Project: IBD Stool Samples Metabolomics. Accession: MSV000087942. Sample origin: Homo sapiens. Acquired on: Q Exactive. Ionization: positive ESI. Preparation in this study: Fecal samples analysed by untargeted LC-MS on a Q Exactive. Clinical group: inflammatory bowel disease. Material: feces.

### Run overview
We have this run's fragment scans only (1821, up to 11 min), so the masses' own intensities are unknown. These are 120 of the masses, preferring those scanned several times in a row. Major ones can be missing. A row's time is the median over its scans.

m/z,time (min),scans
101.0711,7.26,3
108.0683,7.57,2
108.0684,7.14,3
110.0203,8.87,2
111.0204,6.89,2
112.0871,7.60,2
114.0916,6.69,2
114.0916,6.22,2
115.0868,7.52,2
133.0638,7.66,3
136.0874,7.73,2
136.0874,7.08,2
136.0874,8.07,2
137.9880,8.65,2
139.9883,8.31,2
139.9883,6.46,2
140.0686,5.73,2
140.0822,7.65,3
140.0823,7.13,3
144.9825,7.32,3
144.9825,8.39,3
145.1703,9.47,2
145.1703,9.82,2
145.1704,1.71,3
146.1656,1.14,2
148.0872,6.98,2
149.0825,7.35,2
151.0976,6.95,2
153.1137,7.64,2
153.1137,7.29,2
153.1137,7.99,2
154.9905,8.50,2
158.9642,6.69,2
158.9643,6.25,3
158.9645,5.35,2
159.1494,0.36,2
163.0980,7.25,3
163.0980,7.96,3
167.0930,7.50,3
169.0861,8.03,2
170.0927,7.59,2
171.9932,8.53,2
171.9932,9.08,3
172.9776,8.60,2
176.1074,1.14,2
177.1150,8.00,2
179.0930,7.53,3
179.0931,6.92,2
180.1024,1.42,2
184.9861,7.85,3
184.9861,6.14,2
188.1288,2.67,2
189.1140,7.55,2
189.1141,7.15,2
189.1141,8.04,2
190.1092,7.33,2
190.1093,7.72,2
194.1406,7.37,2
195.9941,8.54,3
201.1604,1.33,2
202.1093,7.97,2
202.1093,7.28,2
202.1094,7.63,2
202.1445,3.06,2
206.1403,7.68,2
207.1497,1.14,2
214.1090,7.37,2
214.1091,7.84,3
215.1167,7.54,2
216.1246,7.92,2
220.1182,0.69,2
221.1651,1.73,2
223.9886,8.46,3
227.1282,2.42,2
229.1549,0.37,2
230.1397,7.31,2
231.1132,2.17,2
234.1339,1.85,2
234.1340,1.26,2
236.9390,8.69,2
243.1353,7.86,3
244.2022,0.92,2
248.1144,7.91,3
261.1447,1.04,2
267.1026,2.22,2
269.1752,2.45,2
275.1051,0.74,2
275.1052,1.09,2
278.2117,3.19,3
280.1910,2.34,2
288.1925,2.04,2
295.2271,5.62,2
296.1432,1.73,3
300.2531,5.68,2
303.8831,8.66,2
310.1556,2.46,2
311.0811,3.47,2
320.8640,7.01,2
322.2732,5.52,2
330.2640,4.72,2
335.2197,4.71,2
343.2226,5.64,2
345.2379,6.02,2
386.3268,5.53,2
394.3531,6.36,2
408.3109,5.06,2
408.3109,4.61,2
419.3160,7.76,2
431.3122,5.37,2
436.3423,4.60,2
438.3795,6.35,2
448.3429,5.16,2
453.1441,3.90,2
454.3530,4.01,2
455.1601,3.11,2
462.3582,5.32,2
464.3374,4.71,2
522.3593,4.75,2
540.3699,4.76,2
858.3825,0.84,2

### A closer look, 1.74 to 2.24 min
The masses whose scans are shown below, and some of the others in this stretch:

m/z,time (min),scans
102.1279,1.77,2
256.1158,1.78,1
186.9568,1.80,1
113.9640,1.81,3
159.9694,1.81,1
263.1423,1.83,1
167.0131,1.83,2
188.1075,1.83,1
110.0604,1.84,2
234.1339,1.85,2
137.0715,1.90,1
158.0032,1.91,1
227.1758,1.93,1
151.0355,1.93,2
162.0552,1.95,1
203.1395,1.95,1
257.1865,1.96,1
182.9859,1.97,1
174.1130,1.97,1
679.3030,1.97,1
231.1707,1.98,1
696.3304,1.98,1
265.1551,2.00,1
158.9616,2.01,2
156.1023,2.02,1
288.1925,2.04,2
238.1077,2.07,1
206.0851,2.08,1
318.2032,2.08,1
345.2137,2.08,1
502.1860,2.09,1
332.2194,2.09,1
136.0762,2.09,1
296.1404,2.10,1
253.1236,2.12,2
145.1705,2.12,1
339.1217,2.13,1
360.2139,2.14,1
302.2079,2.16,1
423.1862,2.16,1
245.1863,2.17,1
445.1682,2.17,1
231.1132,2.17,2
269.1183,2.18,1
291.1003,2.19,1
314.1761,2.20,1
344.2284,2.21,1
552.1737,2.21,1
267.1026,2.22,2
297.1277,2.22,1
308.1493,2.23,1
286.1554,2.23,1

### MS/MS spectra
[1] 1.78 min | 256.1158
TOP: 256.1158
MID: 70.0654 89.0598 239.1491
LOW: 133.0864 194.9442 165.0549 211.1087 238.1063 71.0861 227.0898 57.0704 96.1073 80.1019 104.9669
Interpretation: Tentative composition C10H19NNaO5+.
Peak assignments: 57.0704: C4H9+; 70.0654: C4H8N+; 71.0861: C5H11+; 89.0598: C4H9O2+; 133.0864: C6H13O3+; 165.0549: C9H9O3+; 227.0898: C9H16NaO5+; 238.1063: C10H17NNaO4+; 256.1158: precursor

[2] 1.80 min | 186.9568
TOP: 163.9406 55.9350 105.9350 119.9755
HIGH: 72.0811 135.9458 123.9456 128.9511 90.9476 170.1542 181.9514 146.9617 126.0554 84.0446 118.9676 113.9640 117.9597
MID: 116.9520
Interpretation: Reads as inorganic or metal-containing ion.

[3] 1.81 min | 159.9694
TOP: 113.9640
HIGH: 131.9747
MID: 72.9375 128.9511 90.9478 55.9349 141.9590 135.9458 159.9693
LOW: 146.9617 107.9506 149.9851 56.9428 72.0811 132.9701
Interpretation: Reads as inorganic or metal-containing ion.

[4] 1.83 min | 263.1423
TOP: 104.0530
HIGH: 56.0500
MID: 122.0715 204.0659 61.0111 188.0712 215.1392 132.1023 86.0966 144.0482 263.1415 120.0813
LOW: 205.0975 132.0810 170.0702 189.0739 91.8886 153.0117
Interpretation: Likely formula C11H22N2O3S ([M+H]+, ion C11H23N2O3S+).
Peak assignments: 56.0500: C3H6N+; 61.0111: C2H5S+; 86.0966: C5H12N+; 104.0530: C4H10NS+; 120.0813: C8H10N+; 132.0810: C9H10N+; 132.1023: C6H14NO2+; 144.0482: C6H10NOS+; 215.1392: C10H19N2O3+; 263.1415: precursor

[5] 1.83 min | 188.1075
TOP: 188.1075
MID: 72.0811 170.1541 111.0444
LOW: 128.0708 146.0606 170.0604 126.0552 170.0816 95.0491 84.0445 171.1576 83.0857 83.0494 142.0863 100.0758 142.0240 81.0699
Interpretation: Tentative composition C12H14NO+. May be an in-source fragment.

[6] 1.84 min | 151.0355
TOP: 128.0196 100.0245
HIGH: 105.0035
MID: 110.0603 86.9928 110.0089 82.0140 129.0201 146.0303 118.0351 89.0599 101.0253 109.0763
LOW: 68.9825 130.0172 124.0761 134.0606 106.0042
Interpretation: Probably not a sample metabolite as such: magnesium adduct ion, MgC5H7N2O2+.

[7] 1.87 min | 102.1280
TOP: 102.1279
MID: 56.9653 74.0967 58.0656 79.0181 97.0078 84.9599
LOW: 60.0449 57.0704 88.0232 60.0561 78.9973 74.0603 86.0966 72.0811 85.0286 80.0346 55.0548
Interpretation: Tentative composition C6H16N+.

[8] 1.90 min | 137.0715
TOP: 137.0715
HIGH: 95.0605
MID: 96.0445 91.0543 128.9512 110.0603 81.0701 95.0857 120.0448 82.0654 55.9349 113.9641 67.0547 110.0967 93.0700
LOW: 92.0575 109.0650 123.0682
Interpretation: Composition C7H9N2O+; not identified further.
Peak assignments: 67.0547: C5H7+; 81.0701: C6H9+; 82.0654: C5H8N+; 95.0605: C5H7N2+; 96.0445: C5H6NO+; 110.0603: C6H8NO+; 120.0448: C7H6NO+; 137.0715: precursor

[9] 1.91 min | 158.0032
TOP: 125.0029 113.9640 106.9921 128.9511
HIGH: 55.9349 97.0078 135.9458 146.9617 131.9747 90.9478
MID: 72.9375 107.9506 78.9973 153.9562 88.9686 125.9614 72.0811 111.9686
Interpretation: Reads as inorganic or metal-containing ion. A better scan would help confirm this.

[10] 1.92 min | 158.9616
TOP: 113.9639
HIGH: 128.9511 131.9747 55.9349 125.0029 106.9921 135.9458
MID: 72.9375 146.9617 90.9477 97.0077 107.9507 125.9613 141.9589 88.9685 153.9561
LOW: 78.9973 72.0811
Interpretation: Reads as salt cluster ion.

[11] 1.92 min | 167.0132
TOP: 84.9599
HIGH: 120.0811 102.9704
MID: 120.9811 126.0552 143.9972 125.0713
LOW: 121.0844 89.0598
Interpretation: Probably not a sample metabolite as such: calcium adduct ion, CaC5H7N2O2+.

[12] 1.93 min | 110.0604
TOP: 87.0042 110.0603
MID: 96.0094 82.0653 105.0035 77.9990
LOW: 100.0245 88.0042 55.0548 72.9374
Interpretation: Composition C6H8NO+; not identified further. A better scan would help confirm this. Much of the strong signal is not assigned to this ion.

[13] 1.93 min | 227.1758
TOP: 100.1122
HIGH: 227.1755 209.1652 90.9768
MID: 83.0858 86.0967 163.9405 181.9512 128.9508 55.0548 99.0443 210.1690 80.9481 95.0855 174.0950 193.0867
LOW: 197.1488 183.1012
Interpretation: Likely formula C12H22N2O2 ([M+H]+, ion C12H23N2O2+).
Peak assignments: 55.0548: C4H7+; 83.0858: C6H11+; 86.0967: C5H12N+; 95.0855: C7H11+; 99.0443: C5H7O2+; 100.1122: C6H14N+; 209.1652: C12H21N2O+; 227.1755: precursor
Chance of each structure for C12H22N2O2 [M+H]+: 1,8-diazacyclotetradecane-2,7-dione, O=C1CCCCC(=O)NCCCCCCN1 0.57; other 0.43

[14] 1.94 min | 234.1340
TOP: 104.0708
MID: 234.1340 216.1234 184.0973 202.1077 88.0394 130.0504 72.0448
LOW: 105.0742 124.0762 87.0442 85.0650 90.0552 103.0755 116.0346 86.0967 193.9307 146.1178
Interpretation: [M+H]+ of C10H19NO5; best candidate, uncertain: Methyl pantothenate, COC(=O)CCNC(=O)C(O)C(C)(C)CO. Class: Carboxylic acids and derivatives.
Peak assignments: 72.0448: C3H6NO+; 85.0650: C5H9O+; 87.0442: C4H7O2+; 88.0394: C3H6NO2+; 104.0708: C4H10NO2+; 124.0762: C7H10NO+; 130.0504: C5H8NO3+; 184.0973: C9H14NO3+; 202.1077: C9H16NO4+; 216.1234: C10H18NO4+; 234.1340: precursor
Chance of each structure for C10H19NO5 [M+H]+: Methyl pantothenate, COC(=O)CCNC(=O)C(O)C(C)(C)CO 0.64; other 0.36

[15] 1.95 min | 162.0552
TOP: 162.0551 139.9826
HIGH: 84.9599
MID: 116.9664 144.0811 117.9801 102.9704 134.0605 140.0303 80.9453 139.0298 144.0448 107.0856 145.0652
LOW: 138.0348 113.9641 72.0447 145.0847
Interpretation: Tentative composition C9H8NO2+. Much of the strong signal is not assigned to this ion.

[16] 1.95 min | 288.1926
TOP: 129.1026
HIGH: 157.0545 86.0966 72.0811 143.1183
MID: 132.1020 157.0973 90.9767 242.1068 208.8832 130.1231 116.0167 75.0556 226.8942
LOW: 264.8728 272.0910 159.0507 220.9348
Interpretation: Likely formula C13H25N3O4 ([M+H]+, ion C13H26N3O4+).
Peak assignments: 72.0811: C4H10N+; 75.0556: C2H7N2O+; 86.0966: C5H12N+; 129.1026: C6H13N2O+; 130.1231: C7H16NO+; 132.1020: C6H14NO2+; 143.1183: C7H15N2O+; 157.0973: C7H13N2O2+
Chance of each structure for C13H25N3O4 [M+H]+: Gly-Val-Leu, CC(C)CC(NC(=O)C(NC(=O)CN)C(C)C)C(=O)O 0.31; Gly-Val-Ile, CCC(C)C(NC(=O)C(NC(=O)CN)C(C)C)C(=O)O 0.07; other 0.62

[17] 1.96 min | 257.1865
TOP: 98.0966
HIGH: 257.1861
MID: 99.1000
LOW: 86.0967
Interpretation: Likely formula C13H24N2O3 ([M+H]+, ion C13H25N2O3+).
Peak assignments: 86.0967: C5H12N+; 98.0966: C6H12N+; 257.1861: precursor

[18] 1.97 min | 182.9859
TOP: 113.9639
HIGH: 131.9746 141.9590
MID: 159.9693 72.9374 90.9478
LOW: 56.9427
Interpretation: Reads as inorganic or metal-containing ion.

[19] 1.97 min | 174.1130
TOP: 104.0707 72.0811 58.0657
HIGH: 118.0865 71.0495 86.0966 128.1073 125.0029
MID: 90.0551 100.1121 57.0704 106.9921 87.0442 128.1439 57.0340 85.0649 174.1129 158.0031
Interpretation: Likely formula C8H15NO3 ([M+H]+, ion C8H16NO3+).
Peak assignments: 57.0340: C3H5O+; 57.0704: C4H9+; 58.0657: C3H8N+; 71.0495: C4H7O+; 72.0811: C4H10N+; 85.0649: C5H9O+; 86.0966: C5H12N+; 87.0442: C4H7O2+; 90.0551: C3H8NO2+; 100.1121: C6H14N+; 104.0707: C4H10NO2+; 118.0865: C5H12NO2+; 128.1073: C7H14NO+; 174.1129: precursor

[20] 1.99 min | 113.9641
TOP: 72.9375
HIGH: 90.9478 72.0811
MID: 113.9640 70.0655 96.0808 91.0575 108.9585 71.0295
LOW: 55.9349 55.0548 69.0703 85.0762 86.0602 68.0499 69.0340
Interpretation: Probably not a sample metabolite as such: iron adduct ion, FeC2H4NO+.

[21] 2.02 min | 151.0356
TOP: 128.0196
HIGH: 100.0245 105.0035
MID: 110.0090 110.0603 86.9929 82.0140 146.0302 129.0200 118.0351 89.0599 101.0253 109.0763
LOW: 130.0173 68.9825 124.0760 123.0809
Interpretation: Probably not a sample metabolite as such: magnesium adduct ion, MgC5H7N2O2+.

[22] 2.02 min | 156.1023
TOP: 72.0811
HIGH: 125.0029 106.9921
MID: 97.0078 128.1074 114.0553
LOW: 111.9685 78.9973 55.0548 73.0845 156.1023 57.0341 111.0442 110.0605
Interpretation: Appears at about the same time as scan 19, and together they fit one molecule, C8H15NO3, as [M+H]+ there and [M+H-H2O]+ here. The ion is then C8H14NO2+.
Peak assignments: 72.0811: C4H10N+; 114.0553: C5H8NO2+; 128.1074: C7H14NO+; 156.1023: precursor
Chance of each structure for C8H15NO3 [M+H-H2O]+: 3-methyl-2-(propanoylamino)butanoic acid, CCC(=O)NC(C(=O)O)C(C)C 0.18; other 0.82

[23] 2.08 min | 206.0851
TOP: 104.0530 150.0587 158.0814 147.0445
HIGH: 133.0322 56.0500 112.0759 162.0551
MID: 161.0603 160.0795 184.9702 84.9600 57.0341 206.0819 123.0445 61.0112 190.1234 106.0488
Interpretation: C8H15NO3S, [M+H]+: CCC(=O)NC(CCSC)C(=O)O or an isomer (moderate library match).
Peak assignments: 56.0500: C3H6N+; 57.0341: C3H5O+; 61.0112: C2H5S+; 104.0530: C4H10NS+; 112.0759: C6H10NO+; 133.0322: C5H9O2S+; 150.0587: C5H12NO2S+; 158.0814: C7H12NO3+; 160.0795: C7H14NOS+

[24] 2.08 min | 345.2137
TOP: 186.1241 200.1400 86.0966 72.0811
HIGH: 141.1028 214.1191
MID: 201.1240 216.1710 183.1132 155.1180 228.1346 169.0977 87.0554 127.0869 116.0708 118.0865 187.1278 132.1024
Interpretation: Likely formula C15H28N4O5 ([M+H]+, ion C15H29N4O5+).
Peak assignments: 72.0811: C4H10N+; 86.0966: C5H12N+; 87.0554: C3H7N2O+; 116.0708: C5H10NO2+; 118.0865: C5H12NO2+; 127.0869: C6H11N2O+; 132.1024: C6H14NO2+; 141.1028: C7H13N2O+; 155.1180: C8H15N2O+; 169.0977: C8H13N2O2+; 183.1132: C9H15N2O2+; 186.1241: C8H16N3O2+; 200.1400: C9H18N3O2+; 201.1240: C9H17N2O3+; 214.1191: C9H16N3O3+; 216.1710: C10H22N3O2+; 228.1346: C10H18N3O3+

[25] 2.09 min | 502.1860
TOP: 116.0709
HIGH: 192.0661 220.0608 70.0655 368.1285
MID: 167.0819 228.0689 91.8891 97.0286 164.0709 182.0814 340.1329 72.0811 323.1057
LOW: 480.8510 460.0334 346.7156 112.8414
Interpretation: By mass alone: 167.0819 C8H11N2O2+, 116.0709 C5H10NO2+, 97.0286 C5H5O2+, 72.0811 C4H10N+, 70.0655 C4H8N+. Possible markers: 70.0655 (proline immonium). Ranked ion formulas (unconfirmed): C21H32N3O9S+ 0.30.

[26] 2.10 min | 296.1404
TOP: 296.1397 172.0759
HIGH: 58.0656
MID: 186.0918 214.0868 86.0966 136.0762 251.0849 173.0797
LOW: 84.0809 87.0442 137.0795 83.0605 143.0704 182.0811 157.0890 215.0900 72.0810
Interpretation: Likely formula C17H17N3O2 ([M+H]+, ion C17H18N3O2+).
Peak assignments: 58.0656: C3H8N+; 72.0810: C4H10N+; 83.0605: C4H7N2+; 84.0809: C5H10N+; 86.0966: C5H12N+; 87.0442: C4H7O2+; 136.0762: C8H10NO+; 172.0759: C11H10NO+; 186.0918: C12H12NO+; 214.0868: C13H12NO2+; 296.1397: precursor
Chance of each structure for C17H17N3O2 [M+H]+: Cc1nccn1CC1CCc2[nH]c3cc(O)ccc3c2C1=O 0.15; Cc1nccn1CC1CCc2[nH]c3ccc(O)cc3c2C1=O 0.13; Cc1nccn1CC1CCc2[nH]c3c(O)cccc3c2C1=O (in silico) 0.07; other 0.65

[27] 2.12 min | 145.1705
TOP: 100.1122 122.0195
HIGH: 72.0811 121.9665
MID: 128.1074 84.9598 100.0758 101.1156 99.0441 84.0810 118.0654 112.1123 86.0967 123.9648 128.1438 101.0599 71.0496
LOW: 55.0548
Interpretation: Likely formula C8H20N2 ([M+H]+, ion C8H21N2+).
Peak assignments: 55.0548: C4H7+; 72.0811: C4H10N+; 86.0967: C5H12N+; 100.1122: C6H14N+; 128.1438: C8H18N+

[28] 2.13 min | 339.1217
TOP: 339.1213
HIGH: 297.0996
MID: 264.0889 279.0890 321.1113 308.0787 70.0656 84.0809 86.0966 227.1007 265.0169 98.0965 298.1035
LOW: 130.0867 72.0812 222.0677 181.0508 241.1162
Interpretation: Precursor loses H2O to 321.1113, CH5N to 308.0787, C2H5NO2 to 264.0889. By mass alone: 130.0867 C6H12NO2+, 98.0965 C6H12N+, 86.0966 C5H12N+, 84.0809 C5H10N+, 72.0812 C4H10N+, 70.0656 C4H8N+. Possible markers: 86.0966 (leucine or isoleucine immonium), 84.0809 (lysine or pipecolate immonium), 70.0656 (proline immonium).

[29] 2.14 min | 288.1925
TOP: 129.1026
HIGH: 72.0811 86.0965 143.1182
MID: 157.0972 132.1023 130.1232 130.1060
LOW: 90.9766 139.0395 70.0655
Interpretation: Likely formula C13H25N3O4 ([M+H]+, ion C13H26N3O4+).
Peak assignments: 72.0811: C4H10N+; 86.0965: C5H12N+; 129.1026: C6H13N2O+; 130.1232: C7H16NO+; 132.1023: C6H14NO2+; 143.1182: C7H15N2O+; 157.0972: C7H13N2O2+
Chance of each structure for C13H25N3O4 [M+H]+: Gly-Val-Leu, CC(C)CC(NC(=O)C(NC(=O)CN)C(C)C)C(=O)O 0.32; Gly-Val-Ile, CCC(C)C(NC(=O)C(NC(=O)CN)C(C)C)C(=O)O 0.07; other 0.61

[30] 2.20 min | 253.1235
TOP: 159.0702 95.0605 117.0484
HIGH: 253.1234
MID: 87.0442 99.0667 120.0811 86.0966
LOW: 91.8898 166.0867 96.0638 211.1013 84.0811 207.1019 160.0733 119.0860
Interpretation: [M+H]+ of C10H16N6S; best candidate, uncertain: CN=C(NC#N)NCCSCC1N=CN=C1C.
Peak assignments: 86.0966: C5H12N+; 95.0605: C5H7N2+; 117.0484: C4H9N2S+; 159.0702: C5H11N4S+; 253.1234: precursor
Chance of each structure for C10H16N6S [M+H]+: CN=C(NC#N)NCCSCC1N=CN=C1C 0.55; CN=C(NC#N)NCCSCCc1cnc[nH]1 0.05; other 0.40

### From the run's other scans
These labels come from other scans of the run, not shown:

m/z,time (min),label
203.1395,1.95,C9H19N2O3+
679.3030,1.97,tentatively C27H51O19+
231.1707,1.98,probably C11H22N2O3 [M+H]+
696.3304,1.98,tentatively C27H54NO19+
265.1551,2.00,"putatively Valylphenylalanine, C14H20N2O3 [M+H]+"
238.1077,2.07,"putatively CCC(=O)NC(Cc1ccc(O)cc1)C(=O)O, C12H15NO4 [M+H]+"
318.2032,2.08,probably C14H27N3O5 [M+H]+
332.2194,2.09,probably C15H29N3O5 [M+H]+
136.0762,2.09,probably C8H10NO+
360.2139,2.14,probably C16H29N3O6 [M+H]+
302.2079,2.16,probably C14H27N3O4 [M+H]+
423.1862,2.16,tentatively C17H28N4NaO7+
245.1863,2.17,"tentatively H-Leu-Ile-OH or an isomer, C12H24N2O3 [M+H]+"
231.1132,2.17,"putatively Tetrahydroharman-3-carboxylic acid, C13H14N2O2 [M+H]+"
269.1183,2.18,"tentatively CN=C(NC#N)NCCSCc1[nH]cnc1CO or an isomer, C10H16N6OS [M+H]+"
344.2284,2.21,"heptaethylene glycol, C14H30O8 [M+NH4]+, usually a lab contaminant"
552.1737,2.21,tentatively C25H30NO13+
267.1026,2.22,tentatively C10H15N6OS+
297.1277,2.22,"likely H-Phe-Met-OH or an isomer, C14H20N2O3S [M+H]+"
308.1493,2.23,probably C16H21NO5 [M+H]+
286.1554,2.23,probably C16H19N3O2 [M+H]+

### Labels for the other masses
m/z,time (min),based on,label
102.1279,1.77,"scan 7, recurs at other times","tentatively C6H16N+ (perhaps background, or a peak's tail)"
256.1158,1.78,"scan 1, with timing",probably [M+Na]+ of the molecule that gives 234.1339 (tentatively Methyl pantothenate)
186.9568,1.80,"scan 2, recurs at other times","probably an inorganic or metal-containing ion (perhaps background, or a peak's tail)"
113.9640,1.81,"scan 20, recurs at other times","probably an iron adduct ion (perhaps background, or a peak's tail)"
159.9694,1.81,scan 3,probably an inorganic or metal-containing ion
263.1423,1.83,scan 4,probably C11H22N2O3S [M+H]+
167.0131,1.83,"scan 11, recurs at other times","probably a calcium adduct ion (perhaps background, or a peak's tail)"
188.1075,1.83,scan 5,tentatively C12H14NO+
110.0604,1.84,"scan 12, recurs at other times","probably C6H8NO+ (the spectrum may be mixed) (perhaps background, or a peak's tail)"
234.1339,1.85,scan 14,"tentatively Methyl pantothenate, C10H19NO5 [M+H]+"
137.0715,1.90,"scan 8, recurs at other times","C7H9N2O+ (perhaps background, or a peak's tail)"
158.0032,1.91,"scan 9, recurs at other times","probably an inorganic or metal-containing ion (perhaps background, or a peak's tail)"
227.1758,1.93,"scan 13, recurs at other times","probably C12H22N2O2 [M+H]+ (perhaps background, or a peak's tail)"
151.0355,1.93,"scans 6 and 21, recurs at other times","probably a magnesium adduct ion (perhaps background, or a peak's tail)"
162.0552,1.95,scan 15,tentatively C9H8NO2+ (the spectrum may be mixed)
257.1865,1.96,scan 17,probably C13H24N2O3 [M+H]+
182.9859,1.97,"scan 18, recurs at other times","probably an inorganic or metal-containing ion (perhaps background, or a peak's tail)"
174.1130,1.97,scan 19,probably C8H15NO3 [M+H]+
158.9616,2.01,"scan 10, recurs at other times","probably a salt cluster ion (perhaps background, or a peak's tail)"
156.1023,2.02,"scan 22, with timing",probably [M+H-H2O]+ of the molecule that gives 174.1130 (C8H15NO3)
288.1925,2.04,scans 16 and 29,probably C13H25N3O4 [M+H]+
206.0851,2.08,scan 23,"tentatively CCC(=O)NC(CCSC)C(=O)O or an isomer, C8H15NO3S [M+H]+"
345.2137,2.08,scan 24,probably C15H28N4O5 [M+H]+
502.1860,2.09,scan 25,unassigned
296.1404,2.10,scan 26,probably C17H17N3O2 [M+H]+
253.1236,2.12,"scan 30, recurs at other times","tentatively CN=C(NC#N)NCCSCC1N=CN=C1C, C10H16N6S [M+H]+ (perhaps background, or a peak's tail)"
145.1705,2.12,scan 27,probably C8H20N2 [M+H]+
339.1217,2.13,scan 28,unassigned
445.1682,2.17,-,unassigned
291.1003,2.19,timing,probably [M+Na]+ of the molecule that gives 269.1183 (tentatively CN=C(NC#N)NCCSCc1[nH]cnc1CO or an isomer)
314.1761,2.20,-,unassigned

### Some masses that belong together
- At 1.85 min, 2 masses probably come from one molecule, tentatively Methyl pantothenate (C10H19NO5): 234.1339 [M+H]+ and 256.1158 [M+Na]+.
- At 1.97 min, 2 masses probably come from one molecule, C8H15NO3: 174.1130 [M+H]+ and 156.1023 [M+H-H2O]+.
- At 2.18 min, 2 masses probably come from one molecule, tentatively CN=C(NC#N)NCCSCc1[nH]cnc1CO or an isomer (C10H16N6OS): 269.1183 [M+H]+ and 291.1003 [M+Na]+.